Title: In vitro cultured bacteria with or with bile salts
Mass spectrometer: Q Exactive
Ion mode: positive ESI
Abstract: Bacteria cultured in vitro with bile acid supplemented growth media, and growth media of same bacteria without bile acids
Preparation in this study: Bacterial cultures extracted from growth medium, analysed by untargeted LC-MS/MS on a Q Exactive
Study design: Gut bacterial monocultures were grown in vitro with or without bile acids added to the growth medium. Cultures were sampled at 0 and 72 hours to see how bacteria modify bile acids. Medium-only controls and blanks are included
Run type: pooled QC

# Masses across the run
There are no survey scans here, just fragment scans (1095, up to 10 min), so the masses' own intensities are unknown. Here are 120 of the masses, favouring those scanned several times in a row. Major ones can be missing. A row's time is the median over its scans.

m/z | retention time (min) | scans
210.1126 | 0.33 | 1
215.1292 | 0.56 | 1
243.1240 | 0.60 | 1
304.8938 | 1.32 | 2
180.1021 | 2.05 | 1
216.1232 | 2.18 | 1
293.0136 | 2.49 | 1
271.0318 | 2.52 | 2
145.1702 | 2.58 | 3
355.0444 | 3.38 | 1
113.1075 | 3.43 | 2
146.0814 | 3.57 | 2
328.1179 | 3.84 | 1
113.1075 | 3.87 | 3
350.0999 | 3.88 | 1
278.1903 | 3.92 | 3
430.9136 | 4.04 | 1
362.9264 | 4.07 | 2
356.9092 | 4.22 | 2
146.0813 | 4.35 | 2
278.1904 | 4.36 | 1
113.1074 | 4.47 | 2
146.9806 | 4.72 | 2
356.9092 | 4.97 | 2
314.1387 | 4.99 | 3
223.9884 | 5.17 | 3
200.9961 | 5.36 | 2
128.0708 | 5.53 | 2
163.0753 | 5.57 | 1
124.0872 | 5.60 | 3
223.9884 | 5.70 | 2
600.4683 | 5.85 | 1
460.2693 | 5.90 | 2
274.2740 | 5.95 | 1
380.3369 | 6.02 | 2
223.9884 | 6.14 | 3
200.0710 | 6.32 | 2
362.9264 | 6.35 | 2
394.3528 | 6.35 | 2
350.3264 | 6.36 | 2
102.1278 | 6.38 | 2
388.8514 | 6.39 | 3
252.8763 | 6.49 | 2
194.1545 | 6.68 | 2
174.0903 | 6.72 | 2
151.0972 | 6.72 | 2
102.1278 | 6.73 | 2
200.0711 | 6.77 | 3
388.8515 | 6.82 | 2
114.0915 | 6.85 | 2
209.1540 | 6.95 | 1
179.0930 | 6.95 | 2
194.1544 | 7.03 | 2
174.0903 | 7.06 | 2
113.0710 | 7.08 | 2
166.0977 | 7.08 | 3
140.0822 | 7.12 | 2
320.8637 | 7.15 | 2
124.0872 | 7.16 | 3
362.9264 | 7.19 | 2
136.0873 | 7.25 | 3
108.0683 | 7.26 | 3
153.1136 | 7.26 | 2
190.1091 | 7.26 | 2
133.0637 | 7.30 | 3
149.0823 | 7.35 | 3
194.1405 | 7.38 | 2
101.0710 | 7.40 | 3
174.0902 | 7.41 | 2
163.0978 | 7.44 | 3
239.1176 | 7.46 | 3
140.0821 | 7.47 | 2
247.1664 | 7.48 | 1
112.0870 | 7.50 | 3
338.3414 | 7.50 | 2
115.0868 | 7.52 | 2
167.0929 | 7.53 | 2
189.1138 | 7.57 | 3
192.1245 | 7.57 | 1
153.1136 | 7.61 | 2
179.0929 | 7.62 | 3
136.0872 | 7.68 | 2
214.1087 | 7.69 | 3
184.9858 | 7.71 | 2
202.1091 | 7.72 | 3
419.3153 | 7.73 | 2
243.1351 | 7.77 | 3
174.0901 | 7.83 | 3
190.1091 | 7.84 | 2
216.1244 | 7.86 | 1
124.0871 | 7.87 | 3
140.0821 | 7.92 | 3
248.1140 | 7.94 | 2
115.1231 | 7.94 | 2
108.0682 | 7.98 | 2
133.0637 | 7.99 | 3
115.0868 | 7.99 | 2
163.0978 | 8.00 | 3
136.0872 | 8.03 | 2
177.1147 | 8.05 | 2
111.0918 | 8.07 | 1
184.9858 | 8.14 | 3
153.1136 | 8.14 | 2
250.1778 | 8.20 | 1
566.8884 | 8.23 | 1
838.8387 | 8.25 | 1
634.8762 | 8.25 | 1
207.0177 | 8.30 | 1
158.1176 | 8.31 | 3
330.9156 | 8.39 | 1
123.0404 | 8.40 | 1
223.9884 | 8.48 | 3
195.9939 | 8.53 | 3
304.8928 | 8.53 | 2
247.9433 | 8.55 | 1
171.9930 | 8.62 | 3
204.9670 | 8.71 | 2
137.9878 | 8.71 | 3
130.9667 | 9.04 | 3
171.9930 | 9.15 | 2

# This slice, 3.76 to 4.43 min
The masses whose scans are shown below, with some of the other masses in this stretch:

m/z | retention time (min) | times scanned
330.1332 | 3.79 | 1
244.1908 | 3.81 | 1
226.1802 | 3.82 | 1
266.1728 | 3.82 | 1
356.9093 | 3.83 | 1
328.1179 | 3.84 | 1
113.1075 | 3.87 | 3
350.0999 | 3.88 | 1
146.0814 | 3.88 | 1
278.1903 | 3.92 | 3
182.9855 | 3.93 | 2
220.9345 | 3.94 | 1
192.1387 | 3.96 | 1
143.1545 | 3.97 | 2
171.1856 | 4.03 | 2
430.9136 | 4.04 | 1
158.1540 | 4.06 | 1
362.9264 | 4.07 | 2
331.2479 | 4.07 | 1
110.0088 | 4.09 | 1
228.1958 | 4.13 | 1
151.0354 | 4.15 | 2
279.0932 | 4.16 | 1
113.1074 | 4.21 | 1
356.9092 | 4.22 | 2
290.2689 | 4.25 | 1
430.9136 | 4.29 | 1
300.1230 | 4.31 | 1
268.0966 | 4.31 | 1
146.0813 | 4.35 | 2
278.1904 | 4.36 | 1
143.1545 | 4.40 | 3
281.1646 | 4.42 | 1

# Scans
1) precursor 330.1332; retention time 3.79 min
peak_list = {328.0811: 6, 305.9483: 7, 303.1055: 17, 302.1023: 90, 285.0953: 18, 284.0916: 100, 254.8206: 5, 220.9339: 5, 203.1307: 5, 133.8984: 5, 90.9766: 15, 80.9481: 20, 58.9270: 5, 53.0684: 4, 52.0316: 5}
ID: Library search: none. Ranked ion formulas (unconfirmed): C18H20NO5+ 0.49. Neutral losses: C2H4 to 302.1023, C2H6O to 284.0916.

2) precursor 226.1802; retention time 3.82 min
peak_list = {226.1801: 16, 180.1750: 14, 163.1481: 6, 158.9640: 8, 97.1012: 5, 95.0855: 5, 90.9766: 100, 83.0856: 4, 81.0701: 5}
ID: Ion formula probably C13H24NO2+. Much of the strong signal is not assigned to this ion.

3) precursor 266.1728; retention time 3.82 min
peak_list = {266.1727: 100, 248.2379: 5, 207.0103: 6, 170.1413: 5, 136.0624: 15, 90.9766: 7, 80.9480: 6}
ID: Ion formula C13H25NNaO3+; adduct and structure open. This ion alone may not settle the call.

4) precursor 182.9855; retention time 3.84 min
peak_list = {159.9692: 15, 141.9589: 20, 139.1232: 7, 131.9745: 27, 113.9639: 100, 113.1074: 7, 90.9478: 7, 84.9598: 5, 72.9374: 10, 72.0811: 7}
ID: Likely inorganic or metal-containing ion. Confidence 0.80.

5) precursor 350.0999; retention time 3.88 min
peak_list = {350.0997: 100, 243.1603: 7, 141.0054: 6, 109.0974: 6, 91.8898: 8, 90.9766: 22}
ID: Ion formula C18H17NNaO5+; adduct and structure open. This ion alone may not settle the call.

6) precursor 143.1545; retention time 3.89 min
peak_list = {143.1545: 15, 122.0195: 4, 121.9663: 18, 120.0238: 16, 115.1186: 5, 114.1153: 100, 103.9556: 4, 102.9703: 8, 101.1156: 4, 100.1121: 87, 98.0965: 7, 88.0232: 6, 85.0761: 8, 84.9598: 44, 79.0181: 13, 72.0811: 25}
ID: Likely formula C8H18N2 ([M+H]+, ion C8H19N2+). Confidence 0.74.
Assigned peaks: 72.0811: C4H10N+; 85.0761: C4H9N2+; 98.0965: C6H12N+; 100.1121: C6H14N+; 143.1545: C8H19N2+ (precursor)

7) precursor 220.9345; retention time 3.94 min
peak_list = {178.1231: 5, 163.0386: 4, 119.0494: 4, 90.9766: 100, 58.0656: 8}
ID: Likely inorganic or metal-containing ion. A better scan would help confirm this. Confidence 0.78.

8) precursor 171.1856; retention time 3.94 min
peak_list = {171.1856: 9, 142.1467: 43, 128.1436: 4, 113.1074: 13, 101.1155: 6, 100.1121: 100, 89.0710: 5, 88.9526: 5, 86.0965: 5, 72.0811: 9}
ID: Likely formula C10H22N2 ([M+H]+, ion C10H23N2+). Confidence 0.89.
Ranked candidates for C10H22N2 [M+H]+: 17% N,N,N',N'-tetraethylethene-1,2-diamine, CCN(C=CN(CC)CC)CC; 83% other
Assigned peaks: 72.0811: C4H10N+; 86.0965: C5H12N+; 100.1121: C6H14N+; 113.1074: C6H13N2+; 128.1436: C8H18N+; 171.1856: C10H23N2+ (precursor)

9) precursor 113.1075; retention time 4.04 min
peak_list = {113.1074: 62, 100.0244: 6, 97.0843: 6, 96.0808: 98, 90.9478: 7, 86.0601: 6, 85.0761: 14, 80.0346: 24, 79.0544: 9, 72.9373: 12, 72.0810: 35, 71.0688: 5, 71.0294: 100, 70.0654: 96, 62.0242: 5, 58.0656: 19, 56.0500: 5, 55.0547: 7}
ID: Ion formula C6H13N2+; adduct and structure open. Confidence 1.00.
Assigned peaks: 55.0547: C4H7+; 56.0500: C3H6N+; 58.0656: C3H8N+; 70.0654: C4H8N+; 72.0810: C4H10N+; 85.0761: C4H9N2+; 96.0808: C6H10N+; 113.1074: C6H13N2+ (precursor)

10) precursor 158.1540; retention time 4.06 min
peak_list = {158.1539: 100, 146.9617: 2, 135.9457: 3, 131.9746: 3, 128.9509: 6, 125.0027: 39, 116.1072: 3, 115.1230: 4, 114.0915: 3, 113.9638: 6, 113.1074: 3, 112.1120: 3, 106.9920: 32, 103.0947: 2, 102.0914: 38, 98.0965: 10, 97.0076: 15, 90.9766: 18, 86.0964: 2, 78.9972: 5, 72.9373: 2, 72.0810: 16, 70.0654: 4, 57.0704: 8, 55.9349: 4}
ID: Ion formula C9H20NO+; adduct and structure open.

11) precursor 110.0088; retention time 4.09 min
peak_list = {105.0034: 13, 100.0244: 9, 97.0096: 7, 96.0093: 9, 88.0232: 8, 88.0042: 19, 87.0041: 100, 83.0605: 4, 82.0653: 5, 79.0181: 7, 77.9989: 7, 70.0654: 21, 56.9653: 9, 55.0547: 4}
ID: Reads as magnesium adduct ion (MgC3H4NO2+). Confidence 0.94.

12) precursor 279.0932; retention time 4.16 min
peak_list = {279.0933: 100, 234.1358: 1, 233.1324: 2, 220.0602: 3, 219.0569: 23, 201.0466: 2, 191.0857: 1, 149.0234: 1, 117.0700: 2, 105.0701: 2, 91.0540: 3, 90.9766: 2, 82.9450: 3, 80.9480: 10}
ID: Ion formula probably C18H16OP+.

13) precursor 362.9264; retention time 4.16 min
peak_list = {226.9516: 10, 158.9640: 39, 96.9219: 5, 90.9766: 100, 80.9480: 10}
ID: Likely salt cluster ion. Confidence 0.94.

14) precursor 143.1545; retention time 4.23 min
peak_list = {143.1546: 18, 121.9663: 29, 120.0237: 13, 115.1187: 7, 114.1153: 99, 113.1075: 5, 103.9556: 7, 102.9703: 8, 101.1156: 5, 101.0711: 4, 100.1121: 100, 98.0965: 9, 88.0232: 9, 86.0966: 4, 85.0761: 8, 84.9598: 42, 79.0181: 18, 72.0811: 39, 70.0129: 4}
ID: Likely formula C8H18N2 ([M+H]+, ion C8H19N2+). Confidence 0.74.
Assigned peaks: 72.0811: C4H10N+; 85.0761: C4H9N2+; 86.0966: C5H12N+; 98.0965: C6H12N+; 100.1121: C6H14N+; 113.1075: C6H13N2+; 143.1546: C8H19N2+ (precursor)

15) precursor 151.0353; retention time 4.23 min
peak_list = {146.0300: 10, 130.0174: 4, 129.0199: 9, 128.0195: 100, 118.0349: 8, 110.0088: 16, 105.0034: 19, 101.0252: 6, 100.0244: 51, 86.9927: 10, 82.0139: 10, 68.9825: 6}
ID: Reads as magnesium adduct ion (MgC5H7N2O2+). Confidence 0.79.

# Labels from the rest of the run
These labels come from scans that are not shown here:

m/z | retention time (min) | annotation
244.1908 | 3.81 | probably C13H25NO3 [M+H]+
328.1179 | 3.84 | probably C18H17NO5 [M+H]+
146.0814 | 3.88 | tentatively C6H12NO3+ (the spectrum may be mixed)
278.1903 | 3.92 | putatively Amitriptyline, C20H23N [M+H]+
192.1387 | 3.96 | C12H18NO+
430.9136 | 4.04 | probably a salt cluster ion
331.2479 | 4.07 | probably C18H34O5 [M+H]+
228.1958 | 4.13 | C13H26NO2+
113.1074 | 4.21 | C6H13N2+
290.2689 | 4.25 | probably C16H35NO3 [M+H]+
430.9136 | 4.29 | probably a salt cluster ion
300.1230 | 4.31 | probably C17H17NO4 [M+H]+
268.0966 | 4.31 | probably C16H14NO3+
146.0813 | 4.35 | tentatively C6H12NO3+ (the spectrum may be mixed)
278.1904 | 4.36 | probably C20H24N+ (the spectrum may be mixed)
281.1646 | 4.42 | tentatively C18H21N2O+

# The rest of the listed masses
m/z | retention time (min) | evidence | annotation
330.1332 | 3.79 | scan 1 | unlabelled
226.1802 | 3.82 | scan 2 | tentatively C13H24NO2+ (the spectrum may be mixed)
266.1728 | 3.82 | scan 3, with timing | probably [M+Na]+ of the molecule that gives 244.1908 (C13H25NO3)
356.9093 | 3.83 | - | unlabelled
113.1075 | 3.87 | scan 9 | C6H13N2+
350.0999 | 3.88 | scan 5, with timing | probably [M+Na]+ of the molecule that gives 328.1179 (C18H17NO5)
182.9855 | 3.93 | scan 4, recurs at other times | probably an inorganic or metal-containing ion (perhaps background, or a peak's tail)
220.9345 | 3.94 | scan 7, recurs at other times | probably an inorganic or metal-containing ion (perhaps background, or a peak's tail)
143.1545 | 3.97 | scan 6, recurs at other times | probably C8H18N2 [M+H]+ (perhaps background, or a peak's tail)
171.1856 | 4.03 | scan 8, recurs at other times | probably C10H22N2 [M+H]+ (perhaps background, or a peak's tail)
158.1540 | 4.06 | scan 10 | probably C9H20NO+
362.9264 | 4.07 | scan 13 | probably a salt cluster ion
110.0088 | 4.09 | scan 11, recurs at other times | probably a magnesium adduct ion (perhaps background, or a peak's tail)
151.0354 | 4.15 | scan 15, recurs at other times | probably a magnesium adduct ion (perhaps background, or a peak's tail)
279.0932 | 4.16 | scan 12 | tentatively C18H16OP+
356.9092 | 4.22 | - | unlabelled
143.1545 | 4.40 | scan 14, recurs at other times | probably C8H18N2 [M+H]+ (perhaps background, or a peak's tail)

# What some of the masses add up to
- At 3.81 min, 2 masses probably come from one molecule, C13H25NO3: 244.1908 [M+H]+ and 266.1728 [M+Na]+.
- At 3.84 min, 2 masses probably come from one molecule, C18H17NO5: 328.1179 [M+H]+ and 350.0999 [M+Na]+.